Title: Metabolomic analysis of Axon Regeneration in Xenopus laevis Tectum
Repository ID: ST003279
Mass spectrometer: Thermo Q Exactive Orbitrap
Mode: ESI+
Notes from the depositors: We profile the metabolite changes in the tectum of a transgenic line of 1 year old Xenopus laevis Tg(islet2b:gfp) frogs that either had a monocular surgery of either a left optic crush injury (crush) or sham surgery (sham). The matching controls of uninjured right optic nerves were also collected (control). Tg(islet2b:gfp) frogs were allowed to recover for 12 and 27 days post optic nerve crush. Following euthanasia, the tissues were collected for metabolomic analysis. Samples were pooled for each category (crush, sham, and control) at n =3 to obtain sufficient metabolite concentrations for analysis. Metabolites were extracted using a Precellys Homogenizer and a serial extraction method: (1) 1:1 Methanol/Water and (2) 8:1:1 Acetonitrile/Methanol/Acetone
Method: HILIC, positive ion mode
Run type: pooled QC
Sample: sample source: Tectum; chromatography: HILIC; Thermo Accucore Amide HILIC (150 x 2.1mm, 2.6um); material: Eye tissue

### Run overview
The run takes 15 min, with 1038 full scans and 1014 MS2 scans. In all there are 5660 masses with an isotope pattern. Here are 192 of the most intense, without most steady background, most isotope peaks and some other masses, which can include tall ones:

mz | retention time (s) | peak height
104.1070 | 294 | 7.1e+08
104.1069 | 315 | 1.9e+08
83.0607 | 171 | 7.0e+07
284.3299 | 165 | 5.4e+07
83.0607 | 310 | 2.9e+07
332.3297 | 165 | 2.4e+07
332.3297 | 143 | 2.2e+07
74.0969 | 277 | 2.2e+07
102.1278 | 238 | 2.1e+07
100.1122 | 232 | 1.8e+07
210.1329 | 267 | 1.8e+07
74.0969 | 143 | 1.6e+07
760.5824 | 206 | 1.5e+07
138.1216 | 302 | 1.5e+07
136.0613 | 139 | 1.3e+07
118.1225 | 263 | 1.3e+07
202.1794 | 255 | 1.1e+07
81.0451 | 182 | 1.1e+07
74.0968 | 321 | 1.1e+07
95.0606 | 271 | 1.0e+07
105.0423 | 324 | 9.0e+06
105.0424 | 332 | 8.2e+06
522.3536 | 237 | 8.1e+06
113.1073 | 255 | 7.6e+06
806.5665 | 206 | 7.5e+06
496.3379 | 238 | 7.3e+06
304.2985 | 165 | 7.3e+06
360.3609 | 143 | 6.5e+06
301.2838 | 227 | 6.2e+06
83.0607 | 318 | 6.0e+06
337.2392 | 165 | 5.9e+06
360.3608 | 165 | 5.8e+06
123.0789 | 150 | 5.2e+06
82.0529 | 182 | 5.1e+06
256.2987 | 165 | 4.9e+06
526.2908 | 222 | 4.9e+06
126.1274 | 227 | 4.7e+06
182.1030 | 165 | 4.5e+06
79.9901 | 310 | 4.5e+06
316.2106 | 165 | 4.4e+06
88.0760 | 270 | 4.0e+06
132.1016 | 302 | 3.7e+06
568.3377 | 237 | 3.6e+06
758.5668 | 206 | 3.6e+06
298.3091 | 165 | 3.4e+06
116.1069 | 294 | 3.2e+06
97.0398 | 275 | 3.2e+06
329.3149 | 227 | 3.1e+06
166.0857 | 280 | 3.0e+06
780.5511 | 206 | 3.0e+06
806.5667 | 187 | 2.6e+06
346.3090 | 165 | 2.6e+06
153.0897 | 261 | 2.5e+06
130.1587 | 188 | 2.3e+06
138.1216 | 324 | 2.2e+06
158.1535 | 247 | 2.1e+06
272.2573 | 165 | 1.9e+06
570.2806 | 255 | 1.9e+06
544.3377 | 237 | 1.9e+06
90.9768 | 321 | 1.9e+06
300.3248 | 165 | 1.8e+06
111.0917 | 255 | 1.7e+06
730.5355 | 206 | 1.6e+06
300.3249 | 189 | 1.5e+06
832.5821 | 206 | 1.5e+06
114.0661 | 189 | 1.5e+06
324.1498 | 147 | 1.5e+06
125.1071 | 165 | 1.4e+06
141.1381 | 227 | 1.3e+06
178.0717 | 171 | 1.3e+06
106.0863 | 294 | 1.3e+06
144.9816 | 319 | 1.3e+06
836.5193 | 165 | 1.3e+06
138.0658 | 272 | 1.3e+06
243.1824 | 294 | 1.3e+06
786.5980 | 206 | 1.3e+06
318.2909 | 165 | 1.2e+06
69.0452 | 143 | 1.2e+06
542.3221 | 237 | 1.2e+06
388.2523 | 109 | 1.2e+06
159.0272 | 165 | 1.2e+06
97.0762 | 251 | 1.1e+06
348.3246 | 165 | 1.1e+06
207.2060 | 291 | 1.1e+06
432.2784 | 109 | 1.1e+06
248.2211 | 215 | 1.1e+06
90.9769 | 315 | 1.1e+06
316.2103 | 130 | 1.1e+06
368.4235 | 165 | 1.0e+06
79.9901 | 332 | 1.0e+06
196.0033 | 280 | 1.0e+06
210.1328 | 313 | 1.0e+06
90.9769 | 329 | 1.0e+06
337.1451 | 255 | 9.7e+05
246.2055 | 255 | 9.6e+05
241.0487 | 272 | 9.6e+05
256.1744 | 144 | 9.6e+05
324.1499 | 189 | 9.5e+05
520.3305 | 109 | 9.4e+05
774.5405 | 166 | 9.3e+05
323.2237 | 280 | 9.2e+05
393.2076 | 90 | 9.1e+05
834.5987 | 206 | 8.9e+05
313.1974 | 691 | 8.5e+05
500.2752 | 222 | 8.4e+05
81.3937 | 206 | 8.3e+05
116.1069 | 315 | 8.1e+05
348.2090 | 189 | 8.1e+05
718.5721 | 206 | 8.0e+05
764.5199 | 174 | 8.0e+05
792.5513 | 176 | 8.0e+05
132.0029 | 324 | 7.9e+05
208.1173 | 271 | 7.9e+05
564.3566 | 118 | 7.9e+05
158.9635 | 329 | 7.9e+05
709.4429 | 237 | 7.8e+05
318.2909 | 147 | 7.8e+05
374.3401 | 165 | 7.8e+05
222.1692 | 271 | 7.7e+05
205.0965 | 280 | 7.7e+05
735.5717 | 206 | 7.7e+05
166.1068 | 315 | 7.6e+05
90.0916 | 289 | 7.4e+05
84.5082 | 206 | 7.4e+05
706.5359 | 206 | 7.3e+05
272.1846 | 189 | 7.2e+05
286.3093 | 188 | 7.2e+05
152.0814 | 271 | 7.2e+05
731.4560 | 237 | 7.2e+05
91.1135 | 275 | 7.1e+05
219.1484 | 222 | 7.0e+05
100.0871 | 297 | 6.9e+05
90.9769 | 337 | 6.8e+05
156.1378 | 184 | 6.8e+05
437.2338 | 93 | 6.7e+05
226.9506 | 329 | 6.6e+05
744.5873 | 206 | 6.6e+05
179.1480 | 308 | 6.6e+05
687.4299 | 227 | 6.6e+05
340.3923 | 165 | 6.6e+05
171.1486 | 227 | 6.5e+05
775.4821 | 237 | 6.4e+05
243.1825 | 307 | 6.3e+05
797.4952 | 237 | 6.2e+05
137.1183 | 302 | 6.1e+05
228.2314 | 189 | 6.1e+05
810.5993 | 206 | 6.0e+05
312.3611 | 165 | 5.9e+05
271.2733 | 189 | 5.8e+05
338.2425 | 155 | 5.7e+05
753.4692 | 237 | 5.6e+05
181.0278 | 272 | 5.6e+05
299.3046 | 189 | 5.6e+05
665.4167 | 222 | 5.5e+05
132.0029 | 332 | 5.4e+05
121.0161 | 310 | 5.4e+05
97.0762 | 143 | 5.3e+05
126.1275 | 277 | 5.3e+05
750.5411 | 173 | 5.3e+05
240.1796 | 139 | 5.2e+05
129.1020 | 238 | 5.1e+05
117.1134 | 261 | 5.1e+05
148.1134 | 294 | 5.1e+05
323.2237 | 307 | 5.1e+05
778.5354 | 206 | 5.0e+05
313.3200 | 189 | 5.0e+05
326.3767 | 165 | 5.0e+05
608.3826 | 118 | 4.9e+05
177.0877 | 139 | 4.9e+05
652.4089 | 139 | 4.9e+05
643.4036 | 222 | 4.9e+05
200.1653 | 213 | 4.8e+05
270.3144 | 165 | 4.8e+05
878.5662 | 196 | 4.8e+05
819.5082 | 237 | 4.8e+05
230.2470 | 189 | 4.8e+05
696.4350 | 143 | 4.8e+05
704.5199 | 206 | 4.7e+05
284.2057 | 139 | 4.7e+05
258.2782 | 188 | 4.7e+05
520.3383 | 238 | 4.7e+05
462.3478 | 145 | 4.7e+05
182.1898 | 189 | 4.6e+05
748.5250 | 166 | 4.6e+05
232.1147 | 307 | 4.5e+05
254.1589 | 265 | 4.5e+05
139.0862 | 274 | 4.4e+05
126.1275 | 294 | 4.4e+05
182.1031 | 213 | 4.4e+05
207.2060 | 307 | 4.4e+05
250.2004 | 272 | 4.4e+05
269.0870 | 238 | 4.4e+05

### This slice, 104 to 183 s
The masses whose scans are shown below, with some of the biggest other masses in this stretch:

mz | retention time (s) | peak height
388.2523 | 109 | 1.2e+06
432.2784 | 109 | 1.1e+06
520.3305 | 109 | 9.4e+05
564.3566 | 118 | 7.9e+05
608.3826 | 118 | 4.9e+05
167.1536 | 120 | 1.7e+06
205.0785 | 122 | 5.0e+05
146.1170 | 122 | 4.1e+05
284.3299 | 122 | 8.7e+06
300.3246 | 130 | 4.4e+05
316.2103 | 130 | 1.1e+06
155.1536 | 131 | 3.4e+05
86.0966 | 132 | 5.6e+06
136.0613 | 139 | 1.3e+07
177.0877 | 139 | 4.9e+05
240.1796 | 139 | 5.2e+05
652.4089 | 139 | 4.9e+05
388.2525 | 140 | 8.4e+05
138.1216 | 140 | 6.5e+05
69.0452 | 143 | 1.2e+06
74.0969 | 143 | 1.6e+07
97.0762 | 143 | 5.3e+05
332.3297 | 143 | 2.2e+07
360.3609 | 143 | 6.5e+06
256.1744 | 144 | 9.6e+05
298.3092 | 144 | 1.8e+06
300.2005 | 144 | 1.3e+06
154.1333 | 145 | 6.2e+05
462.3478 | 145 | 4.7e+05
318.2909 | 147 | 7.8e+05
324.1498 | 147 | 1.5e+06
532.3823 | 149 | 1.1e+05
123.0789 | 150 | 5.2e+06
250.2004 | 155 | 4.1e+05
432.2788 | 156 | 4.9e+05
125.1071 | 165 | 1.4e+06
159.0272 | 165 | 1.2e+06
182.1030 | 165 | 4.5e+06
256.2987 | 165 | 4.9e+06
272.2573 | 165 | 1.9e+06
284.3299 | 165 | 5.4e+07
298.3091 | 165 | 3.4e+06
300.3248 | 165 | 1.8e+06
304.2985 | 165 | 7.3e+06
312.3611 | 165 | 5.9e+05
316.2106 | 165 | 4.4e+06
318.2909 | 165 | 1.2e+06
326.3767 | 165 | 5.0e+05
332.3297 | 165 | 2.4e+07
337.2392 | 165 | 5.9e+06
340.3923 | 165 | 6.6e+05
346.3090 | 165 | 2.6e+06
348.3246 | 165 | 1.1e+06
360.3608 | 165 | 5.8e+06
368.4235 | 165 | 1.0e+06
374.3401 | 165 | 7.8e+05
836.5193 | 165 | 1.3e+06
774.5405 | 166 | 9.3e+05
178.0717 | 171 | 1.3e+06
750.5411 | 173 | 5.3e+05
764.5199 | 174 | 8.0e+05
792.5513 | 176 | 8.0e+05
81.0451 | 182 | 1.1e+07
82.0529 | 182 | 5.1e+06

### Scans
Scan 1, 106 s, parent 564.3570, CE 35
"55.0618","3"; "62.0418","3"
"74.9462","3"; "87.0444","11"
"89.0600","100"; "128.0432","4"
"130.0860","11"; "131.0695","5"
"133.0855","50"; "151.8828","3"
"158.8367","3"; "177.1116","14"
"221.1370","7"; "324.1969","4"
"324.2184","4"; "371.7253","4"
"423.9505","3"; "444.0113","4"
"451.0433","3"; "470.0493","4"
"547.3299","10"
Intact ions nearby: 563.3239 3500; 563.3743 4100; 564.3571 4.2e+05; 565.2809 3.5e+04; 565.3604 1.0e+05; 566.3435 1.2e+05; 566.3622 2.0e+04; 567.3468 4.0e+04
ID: Best structure, with high confidence: dodecaethylene glycol, OCCOCCOCCOCCOCCOCCOCCOCCOCCOCCOCCOCCO (C24H50O13, [M+NH4]+). Confidence 0.94. Class: Organooxygen compounds.
Ranked candidates for C24H50O13 [M+NH4]+: dodecaethylene glycol, OCCOCCOCCOCCOCCOCCOCCOCCOCCOCCOCCOCCO 0.94 | not listed 0.06
Peak assignments: m/z 177.1116 C8H17O4+ (piece *CCOCCOCCOCCO) | m/z 133.0855 C6H13O3+ (piece *CCOCCOCCO) | m/z 131.0695 C6H11O3+ | m/z 89.0600 C4H9O2+ (piece *CCOCCO) | m/z 87.0444 C4H7O2+

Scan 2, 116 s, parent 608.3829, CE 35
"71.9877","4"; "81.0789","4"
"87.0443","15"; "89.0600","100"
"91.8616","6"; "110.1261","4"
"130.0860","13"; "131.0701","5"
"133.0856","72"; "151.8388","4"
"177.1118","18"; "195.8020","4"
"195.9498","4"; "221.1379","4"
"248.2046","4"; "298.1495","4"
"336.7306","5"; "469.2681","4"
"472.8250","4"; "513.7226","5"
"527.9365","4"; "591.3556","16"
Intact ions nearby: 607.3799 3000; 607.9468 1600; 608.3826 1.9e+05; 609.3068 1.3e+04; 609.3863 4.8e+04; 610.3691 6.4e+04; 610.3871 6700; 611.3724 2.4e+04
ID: Composition C26H58NO14+; not identified further. Confidence 0.99. Class: Organooxygen compounds.
Peak assignments: m/z 221.1379 C10H21O5+ | m/z 177.1118 C8H17O4+ | m/z 133.0856 C6H13O3+ | m/z 131.0701 C6H11O3+ | m/z 89.0600 C4H9O2+ | m/z 87.0443 C4H7O2+

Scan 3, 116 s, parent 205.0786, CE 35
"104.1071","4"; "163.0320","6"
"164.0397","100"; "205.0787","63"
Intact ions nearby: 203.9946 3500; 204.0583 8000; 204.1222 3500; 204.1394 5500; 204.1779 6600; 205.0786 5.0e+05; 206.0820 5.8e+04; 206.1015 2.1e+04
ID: Composition C11H13N2S+; not identified further. Confidence 0.99.
Peak assignments: m/z 205.0787 C11H13N2S+ precursor | m/z 164.0397 C8H8N2S+• | m/z 163.0320 C8H7N2S+ loss of C3H6

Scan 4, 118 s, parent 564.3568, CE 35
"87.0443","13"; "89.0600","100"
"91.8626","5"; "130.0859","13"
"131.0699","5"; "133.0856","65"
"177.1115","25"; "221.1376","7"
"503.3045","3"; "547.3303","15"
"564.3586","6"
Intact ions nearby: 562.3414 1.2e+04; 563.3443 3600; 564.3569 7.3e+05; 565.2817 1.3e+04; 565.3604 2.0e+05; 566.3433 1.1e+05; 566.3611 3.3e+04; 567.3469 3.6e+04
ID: Composition C24H54NO13+; not identified further. Confidence 1.00. Class: Organooxygen compounds.
Peak assignments: m/z 564.3586 C24H54NO13+ precursor | m/z 221.1376 C10H21O5+ | m/z 177.1115 C8H17O4+ | m/z 133.0856 C6H13O3+ | m/z 131.0699 C6H11O3+ | m/z 89.0600 C4H9O2+ | m/z 87.0443 C4H7O2+

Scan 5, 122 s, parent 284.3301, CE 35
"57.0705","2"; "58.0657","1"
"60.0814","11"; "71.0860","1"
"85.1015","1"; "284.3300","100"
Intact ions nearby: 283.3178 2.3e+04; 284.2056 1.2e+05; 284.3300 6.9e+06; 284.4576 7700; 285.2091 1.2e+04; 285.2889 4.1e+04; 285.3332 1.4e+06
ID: Likely formula C19H42N ([M]+, ion C19H42N+). Confidence 1.00. Class: Organonitrogen compounds.
Ranked candidates for C19H42N [M]+: cetrimonium, CCCCCCCCCCCCCCCC[N+](C)(C)C 0.14 | not listed 0.86
Peak assignments: m/z 284.3300 C19H42N+ precursor | m/z 85.1015 C6H13+ | m/z 71.0860 C5H11+ | m/z 60.0814 C3H10N+ | m/z 58.0657 C3H8N+ | m/z 57.0705 C4H9+

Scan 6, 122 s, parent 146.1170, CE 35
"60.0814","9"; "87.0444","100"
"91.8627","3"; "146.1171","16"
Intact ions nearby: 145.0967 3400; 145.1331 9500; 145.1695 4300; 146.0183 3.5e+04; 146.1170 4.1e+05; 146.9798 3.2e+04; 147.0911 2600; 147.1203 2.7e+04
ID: Tentatively Acetylcholine, CC(=O)OCC[N+](C)(C)C (C7H16NO2, [M]+). Confidence 0.52. Class: Organonitrogen compounds.
Ranked candidates for C7H16NO2 [M]+: Acetylcholine, CC(=O)OCC[N+](C)(C)C 0.52 | Deoxycarnitine, C[N+](C)(C)CCCC(=O)O 0.05 | not listed 0.43
Peak assignments: m/z 146.1171 C7H16NO2+ precursor | m/z 87.0444 C4H7O2+ loss of C3H9N | m/z 60.0814 C3H10N+ loss of C4H6O2

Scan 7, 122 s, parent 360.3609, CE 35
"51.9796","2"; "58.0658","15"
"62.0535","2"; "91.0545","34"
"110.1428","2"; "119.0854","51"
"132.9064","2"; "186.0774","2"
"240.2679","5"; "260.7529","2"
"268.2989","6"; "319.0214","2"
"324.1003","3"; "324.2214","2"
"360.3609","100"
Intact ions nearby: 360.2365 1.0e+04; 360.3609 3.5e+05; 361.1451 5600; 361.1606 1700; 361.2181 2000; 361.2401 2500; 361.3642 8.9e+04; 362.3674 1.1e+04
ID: Likely formula C25H46N ([M]+, ion C25H46N+). Confidence 0.96. Class: Benzene and substituted derivatives.
Ranked candidates for C25H46N [M]+: (4-ethylphenyl)methyl-dimethyl-tetradecylazanium, CCCCCCCCCCCCCC[N+](C)(C)Cc1ccc(CC)cc1 0.49 | Cetalkonium, CCCCCCCCCCCCCCCC[N+](C)(C)Cc1ccccc1 0.13 | not listed 0.38
Peak assignments: m/z 360.3609 C25H46N+ precursor | m/z 268.2989 C18H38N+ loss of C7H8 | m/z 240.2679 C16H34N+ | m/z 119.0854 C9H11+ | m/z 91.0545 C7H7+ | m/z 58.0658 C3H8N+

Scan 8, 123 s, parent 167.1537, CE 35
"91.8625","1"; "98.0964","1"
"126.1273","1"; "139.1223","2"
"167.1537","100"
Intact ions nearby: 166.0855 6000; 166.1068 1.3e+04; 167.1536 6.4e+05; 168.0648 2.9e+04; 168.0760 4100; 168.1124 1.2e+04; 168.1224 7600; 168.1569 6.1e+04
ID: Composition C10H19N2+; not identified further. Confidence 0.98.
Peak assignments: m/z 167.1537 C10H19N2+ precursor | m/z 139.1223 C8H15N2+ loss of C2H4 | m/z 126.1273 C8H16N+ loss of C2H3N | m/z 98.0964 C6H12N+ loss of C4H7N

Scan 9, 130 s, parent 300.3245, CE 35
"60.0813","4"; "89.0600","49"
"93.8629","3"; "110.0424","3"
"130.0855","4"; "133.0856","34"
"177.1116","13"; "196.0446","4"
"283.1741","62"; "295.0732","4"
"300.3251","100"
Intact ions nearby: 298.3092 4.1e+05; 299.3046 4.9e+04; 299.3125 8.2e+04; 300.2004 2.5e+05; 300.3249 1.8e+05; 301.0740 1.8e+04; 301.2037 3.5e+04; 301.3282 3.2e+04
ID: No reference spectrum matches. No formula scored well. By mass alone: 89.0600 C4H9O2+. Often a marker: 89.0600 (polyethylene glycol unit); isomers are possible. The spectrum may be mixed.

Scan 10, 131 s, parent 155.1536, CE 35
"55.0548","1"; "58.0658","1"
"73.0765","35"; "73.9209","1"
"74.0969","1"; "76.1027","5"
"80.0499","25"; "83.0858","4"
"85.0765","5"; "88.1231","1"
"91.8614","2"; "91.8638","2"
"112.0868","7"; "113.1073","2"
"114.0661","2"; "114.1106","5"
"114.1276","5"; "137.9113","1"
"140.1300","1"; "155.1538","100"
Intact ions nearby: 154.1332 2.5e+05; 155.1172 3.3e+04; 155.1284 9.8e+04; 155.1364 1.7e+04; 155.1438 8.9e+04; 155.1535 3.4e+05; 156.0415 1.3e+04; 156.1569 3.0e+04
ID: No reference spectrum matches. No formula scored well. By mass alone: 114.1276 C7H16N+, 83.0858 C6H11+.

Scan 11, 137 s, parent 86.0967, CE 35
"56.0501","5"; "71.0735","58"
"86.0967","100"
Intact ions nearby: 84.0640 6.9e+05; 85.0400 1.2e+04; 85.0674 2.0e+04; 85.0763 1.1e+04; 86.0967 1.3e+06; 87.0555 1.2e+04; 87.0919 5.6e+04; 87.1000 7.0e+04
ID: Best ion formula, uncertain: C5H12N+. Confidence 0.84.
Ranked candidates: n,n,n-trimethylethenaminium, C=C[N+](C)(C)C as [M]+ 0.17 | diethyl(methanidylidene)azanium, [CH-]=[N+](CC)CC as [M+H]+ 0.07 | N-ethenyl-N-methylethanamine, C=CN(C)CC as [M+H]+ 0.03 | not listed 0.73
Peak assignments: m/z 86.0967 C5H12N+ precursor | m/z 56.0501 C3H6N+ loss of C2H6

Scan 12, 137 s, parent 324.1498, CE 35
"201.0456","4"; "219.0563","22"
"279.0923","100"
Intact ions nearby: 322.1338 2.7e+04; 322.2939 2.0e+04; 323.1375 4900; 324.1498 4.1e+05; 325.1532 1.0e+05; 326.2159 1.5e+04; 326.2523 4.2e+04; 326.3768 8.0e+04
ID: Best ion formula, uncertain: C20H23NOP+. Confidence 0.59.
Peak assignments: m/z 279.0923 C18H16OP+ loss of C2H7N | m/z 201.0456 C12H10OP+

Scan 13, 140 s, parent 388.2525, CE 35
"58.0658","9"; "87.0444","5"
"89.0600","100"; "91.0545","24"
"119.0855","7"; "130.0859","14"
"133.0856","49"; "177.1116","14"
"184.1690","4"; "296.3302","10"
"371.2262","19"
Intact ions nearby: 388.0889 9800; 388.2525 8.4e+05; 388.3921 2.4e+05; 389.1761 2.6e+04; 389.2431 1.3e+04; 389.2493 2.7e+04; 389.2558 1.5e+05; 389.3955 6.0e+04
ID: [M+NH4]+ of C16H34O9; probably Octaethylene glycol, OCCOCCOCCOCCOCCOCCOCCOCCO or a near isomer. Confidence 0.88.
Ranked candidates for C16H34O9 [M+NH4]+: Octaethylene glycol, OCCOCCOCCOCCOCCOCCOCCOCCO 0.43 | not listed 0.57
Peak assignments: m/z 371.2262 C16H35O9+ loss of NH3 | m/z 184.1690 C11H22NO+ | m/z 177.1116 C8H17O4+ | m/z 133.0856 C6H13O3+ | m/z 119.0855 C9H11+ | m/z 91.0545 C7H7+ | m/z 89.0600 C4H9O2+ | m/z 87.0444 C4H7O2+

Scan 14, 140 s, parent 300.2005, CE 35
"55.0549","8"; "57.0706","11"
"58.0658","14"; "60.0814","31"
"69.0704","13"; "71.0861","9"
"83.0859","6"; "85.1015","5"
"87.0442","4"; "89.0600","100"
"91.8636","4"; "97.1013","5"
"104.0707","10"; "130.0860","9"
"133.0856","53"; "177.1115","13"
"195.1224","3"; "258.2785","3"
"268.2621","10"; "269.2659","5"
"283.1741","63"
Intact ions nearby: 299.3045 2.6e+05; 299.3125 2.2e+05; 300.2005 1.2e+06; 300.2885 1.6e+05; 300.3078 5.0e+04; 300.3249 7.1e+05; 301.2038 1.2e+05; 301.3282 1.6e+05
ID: Composition C12H30NO7+; not identified further. Confidence 1.00. Class: Organooxygen compounds.
Peak assignments: m/z 283.1741 C12H27O7+ loss of NH3 | m/z 133.0856 C6H13O3+ | m/z 97.1013 C7H13+ | m/z 89.0600 C4H9O2+ | m/z 85.1015 C6H13+ | m/z 83.0859 C6H11+ | m/z 71.0861 C5H11+ | m/z 69.0704 C5H9+ | m/z 57.0706 C4H9+ | m/z 55.0549 C4H7+

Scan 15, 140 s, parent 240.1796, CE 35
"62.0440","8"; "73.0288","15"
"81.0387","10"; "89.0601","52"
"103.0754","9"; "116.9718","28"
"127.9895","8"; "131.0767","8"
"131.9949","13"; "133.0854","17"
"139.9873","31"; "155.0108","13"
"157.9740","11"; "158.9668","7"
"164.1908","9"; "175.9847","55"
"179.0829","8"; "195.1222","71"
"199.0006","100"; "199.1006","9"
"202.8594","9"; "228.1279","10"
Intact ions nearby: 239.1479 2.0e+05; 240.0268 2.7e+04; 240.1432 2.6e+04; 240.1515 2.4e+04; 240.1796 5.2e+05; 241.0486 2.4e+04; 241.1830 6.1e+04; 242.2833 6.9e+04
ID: Likely formula C10H22O5 ([M+NH4]+, ion C10H26NO5+). Some main peaks are unassigned, so the spectrum may be mixed.

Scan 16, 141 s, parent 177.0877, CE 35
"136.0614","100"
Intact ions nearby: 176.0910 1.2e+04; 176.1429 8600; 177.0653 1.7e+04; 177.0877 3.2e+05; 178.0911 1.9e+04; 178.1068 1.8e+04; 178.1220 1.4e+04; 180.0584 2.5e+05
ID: Composition C7H9N6+; not identified further. Confidence 0.90.
Peak assignments: m/z 136.0614 C5H6N5+ loss of C2H3N

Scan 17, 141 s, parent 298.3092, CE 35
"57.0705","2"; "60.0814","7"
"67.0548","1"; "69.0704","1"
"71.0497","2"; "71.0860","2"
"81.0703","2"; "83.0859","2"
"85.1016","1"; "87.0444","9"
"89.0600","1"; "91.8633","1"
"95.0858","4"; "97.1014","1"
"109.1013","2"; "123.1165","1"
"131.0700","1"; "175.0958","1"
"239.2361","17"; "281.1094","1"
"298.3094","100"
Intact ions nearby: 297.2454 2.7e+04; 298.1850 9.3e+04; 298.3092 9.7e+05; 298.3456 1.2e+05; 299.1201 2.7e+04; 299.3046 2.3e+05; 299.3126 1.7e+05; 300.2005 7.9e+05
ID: Likely formula C19H40NO ([M]+, ion C19H40NO+). Confidence 0.75.
Ranked candidates for C19H40NO [M]+: CCCCCCCCCCCCC(=O)CCC[N+](C)(C)C (in silico) 0.15 | trimethyl(5-oxohexadecyl)azanium, CCCCCCCCCCCC(=O)CCCC[N+](C)(C)C 0.05 | not listed 0.80
Peak assignments: m/z 298.3094 C19H40NO+ precursor | m/z 239.2361 C16H31O+ loss of C3H9N | m/z 123.1165 C9H15+ | m/z 109.1013 C8H13+ | m/z 95.0858 C7H11+ | m/z 85.1016 C6H13+ | m/z 83.0859 C6H11+ | m/z 81.0703 C6H9+ | m/z 71.0860 C5H11+ | m/z 71.0497 C4H7O+ | m/z 69.0704 C5H9+ | m/z 67.0548 C5H7+ | m/z 60.0814 C3H10N+ | m/z 57.0705 C4H9+

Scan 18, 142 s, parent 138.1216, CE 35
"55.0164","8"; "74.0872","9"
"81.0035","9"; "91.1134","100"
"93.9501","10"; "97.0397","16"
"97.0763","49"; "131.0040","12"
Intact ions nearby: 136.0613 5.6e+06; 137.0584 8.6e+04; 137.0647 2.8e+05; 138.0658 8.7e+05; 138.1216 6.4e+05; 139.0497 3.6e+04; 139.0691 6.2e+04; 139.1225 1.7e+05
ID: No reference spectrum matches. No formula scored well. The spectrum may be mixed.

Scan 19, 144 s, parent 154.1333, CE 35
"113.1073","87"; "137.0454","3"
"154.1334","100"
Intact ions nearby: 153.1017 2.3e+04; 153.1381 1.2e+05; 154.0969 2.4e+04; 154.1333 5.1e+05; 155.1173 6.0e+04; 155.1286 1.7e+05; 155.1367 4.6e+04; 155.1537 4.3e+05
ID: Composition C8H16N3+; not identified further. Confidence 0.95.
Peak assignments: m/z 154.1334 C8H16N3+ precursor | m/z 113.1073 C6H13N2+ loss of C2H3N

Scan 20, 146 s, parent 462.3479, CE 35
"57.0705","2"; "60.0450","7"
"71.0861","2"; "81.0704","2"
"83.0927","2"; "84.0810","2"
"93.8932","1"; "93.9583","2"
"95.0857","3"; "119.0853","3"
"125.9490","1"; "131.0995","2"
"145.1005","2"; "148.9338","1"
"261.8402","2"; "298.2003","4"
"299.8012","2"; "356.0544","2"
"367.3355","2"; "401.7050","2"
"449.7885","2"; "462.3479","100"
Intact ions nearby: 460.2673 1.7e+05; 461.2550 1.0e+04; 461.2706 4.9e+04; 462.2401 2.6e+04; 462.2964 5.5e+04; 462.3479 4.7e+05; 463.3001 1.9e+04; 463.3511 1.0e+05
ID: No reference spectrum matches. No formula scored well. By mass alone: 119.0853 C9H11+, 95.0857 C7H11+, 84.0810 C5H10N+. Often a marker: 84.0810 (lysine or pipecolate immonium); isomers are possible.

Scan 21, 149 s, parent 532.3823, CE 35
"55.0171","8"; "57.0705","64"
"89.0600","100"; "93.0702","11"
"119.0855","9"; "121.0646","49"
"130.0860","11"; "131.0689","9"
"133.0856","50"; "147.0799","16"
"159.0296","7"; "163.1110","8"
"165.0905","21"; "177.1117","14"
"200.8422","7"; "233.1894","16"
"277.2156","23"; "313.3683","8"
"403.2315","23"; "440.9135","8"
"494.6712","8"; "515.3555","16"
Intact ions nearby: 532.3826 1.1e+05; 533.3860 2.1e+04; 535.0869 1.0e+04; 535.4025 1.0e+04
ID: Likely formula C28H50O8 ([M+NH4]+, ion C28H54NO8+). Confidence 0.95. Class: Benzene and substituted derivatives.
Ranked candidates for C28H50O8 [M+NH4]+: CC(C)(C)CC(C)(C)c1ccc(OCCOCCOCCOCCOCCOCCOCCO)cc1 0.59 | not listed 0.41
Peak assignments: m/z 403.2315 C20H35O8+ | m/z 277.2156 C18H29O2+ | m/z 233.1894 C16H25O+ | m/z 165.0905 C10H13O2+ | m/z 163.1110 C11H15O+ | m/z 159.0296 C6H7O5+ | m/z 147.0799 C10H11O+ | m/z 121.0646 C8H9O+ | m/z 119.0855 C9H11+ | m/z 93.0702 C7H9+ | m/z 57.0705 C4H9+ | m/z 55.0171 C3H3O+

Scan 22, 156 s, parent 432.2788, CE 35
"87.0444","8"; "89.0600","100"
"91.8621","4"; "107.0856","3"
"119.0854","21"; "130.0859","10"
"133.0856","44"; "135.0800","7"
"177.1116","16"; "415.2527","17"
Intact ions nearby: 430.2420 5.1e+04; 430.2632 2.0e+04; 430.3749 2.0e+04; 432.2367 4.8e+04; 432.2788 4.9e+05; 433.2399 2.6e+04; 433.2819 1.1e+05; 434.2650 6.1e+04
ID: Likely Nonaethylene glycol, OCCOCCOCCOCCOCCOCCOCCOCCOCCO (C18H38O10, [M+NH4]+). Confidence 0.73. Class: Organooxygen compounds.
Ranked candidates for C18H38O10 [M+NH4]+: Nonaethylene glycol, OCCOCCOCCOCCOCCOCCOCCOCCOCCO 0.73 | not listed 0.27
Peak assignments: m/z 415.2527 C18H39O10+ loss of NH3 | m/z 177.1116 C8H17O4+ (piece *CCOCCOCCOCCO) | m/z 135.0800 C9H11O+ | m/z 133.0856 C6H13O3+ (piece *CCOCCOCCO) | m/z 119.0854 C9H11+ | m/z 89.0600 C4H9O2+ (piece *CCOCCO) | m/z 87.0444 C4H7O2+

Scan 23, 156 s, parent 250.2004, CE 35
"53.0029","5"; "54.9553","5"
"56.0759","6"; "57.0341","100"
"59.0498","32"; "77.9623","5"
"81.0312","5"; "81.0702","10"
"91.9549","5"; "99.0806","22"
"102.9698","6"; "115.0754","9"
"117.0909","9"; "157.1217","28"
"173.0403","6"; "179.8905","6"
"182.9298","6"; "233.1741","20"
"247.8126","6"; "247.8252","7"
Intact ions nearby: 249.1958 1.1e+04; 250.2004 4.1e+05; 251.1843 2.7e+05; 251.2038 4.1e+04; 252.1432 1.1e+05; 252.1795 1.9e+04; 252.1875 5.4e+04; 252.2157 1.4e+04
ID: Likely formula C12H24O4 ([M+NH4]+, ion C12H28NO4+). Confidence 0.84.
Peak assignments: m/z 233.1741 C12H25O4+ loss of NH3 | m/z 157.1217 C9H17O2+ | m/z 117.0909 C6H13O2+ | m/z 115.0754 C6H11O2+ | m/z 99.0806 C6H11O+ | m/z 81.0702 C6H9+ | m/z 59.0498 C3H7O+ | m/z 57.0341 C3H5O+ | m/z 53.0029 C3HO+

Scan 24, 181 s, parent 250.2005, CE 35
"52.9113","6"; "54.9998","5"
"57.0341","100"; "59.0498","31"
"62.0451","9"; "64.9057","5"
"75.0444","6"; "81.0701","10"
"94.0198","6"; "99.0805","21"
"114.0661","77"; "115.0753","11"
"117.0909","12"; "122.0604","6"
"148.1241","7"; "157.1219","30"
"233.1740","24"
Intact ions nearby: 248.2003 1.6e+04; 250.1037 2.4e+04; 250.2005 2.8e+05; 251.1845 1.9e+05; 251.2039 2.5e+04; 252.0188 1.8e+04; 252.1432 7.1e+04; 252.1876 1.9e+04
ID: Likely formula C12H24O4 ([M+NH4]+, ion C12H28NO4+). Confidence 0.82.
Peak assignments: m/z 233.1740 C12H25O4+ loss of NH3 | m/z 157.1219 C9H17O2+ | m/z 117.0909 C6H13O2+ | m/z 115.0753 C6H11O2+ | m/z 99.0805 C6H11O+ | m/z 81.0701 C6H9+ | m/z 75.0444 C3H7O2+ | m/z 59.0498 C3H7O+ | m/z 57.0341 C3H5O+

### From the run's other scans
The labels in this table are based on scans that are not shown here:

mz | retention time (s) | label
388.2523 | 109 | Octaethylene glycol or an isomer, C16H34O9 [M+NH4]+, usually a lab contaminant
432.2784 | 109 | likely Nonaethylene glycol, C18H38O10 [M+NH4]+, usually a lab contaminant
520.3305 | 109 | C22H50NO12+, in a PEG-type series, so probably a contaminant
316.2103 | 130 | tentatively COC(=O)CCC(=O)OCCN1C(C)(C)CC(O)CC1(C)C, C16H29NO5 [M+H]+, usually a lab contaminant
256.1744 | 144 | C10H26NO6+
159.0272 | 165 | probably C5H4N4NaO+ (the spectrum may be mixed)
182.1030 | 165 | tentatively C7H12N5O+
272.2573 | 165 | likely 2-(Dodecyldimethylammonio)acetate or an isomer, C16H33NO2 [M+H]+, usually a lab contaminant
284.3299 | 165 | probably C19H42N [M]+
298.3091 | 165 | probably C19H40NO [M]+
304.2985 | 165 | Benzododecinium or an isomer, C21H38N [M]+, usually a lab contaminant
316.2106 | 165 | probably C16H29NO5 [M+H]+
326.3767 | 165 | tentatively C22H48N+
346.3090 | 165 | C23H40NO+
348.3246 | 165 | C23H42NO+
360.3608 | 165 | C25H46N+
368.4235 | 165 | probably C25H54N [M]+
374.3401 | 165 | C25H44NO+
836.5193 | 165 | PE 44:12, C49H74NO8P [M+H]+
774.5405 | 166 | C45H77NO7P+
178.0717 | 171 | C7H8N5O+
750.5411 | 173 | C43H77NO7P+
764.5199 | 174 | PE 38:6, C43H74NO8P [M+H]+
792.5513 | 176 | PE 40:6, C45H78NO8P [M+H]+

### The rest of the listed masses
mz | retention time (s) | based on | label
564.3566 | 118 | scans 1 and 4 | dodecaethylene glycol, C24H50O13 [M+NH4]+, usually a lab contaminant
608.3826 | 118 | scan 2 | C26H58NO14+, in a PEG-type series, so probably a contaminant
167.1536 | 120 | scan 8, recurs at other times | C10H19N2+ (perhaps background, or a peak's tail)
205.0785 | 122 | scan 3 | C11H13N2S+
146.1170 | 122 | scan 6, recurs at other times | tentatively Acetylcholine, C7H16NO2 [M]+ (perhaps background, or a peak's tail)
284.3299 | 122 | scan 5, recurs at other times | probably C19H42N [M]+ (perhaps background, or a peak's tail)
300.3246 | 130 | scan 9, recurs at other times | unassigned (perhaps background, or a peak's tail)
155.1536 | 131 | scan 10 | unassigned
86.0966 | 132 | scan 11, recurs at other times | tentatively C5H12N+ (perhaps background, or a peak's tail)
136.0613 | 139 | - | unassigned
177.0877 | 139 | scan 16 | C7H9N6+
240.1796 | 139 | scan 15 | probably C10H22O5 [M+NH4]+ (the spectrum may be mixed)
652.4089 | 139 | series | probably an ethoxylated polymer, in a series with steps of C2H4O
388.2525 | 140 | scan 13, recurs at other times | likely Octaethylene glycol or an isomer, C16H34O9 [M+NH4]+, usually a lab contaminant (perhaps background, or a peak's tail)
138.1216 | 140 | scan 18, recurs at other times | unassigned (perhaps background, or a peak's tail)
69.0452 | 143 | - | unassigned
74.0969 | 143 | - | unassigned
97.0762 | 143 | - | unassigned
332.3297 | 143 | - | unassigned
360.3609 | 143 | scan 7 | probably C25H46N [M]+
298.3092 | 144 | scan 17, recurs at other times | probably C19H40NO [M]+ (perhaps background, or a peak's tail)
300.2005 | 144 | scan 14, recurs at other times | C12H30NO7+ (perhaps background, or a peak's tail)
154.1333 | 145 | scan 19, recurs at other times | C8H16N3+ (perhaps background, or a peak's tail)
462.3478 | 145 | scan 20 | unassigned
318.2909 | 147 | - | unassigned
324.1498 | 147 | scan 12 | tentatively C20H23NOP+
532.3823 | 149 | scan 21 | probably C28H50O8 [M+NH4]+
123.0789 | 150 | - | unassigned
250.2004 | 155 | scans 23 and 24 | probably C12H24O4 [M+NH4]+
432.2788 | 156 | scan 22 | likely Nonaethylene glycol, C18H38O10 [M+NH4]+, usually a lab contaminant
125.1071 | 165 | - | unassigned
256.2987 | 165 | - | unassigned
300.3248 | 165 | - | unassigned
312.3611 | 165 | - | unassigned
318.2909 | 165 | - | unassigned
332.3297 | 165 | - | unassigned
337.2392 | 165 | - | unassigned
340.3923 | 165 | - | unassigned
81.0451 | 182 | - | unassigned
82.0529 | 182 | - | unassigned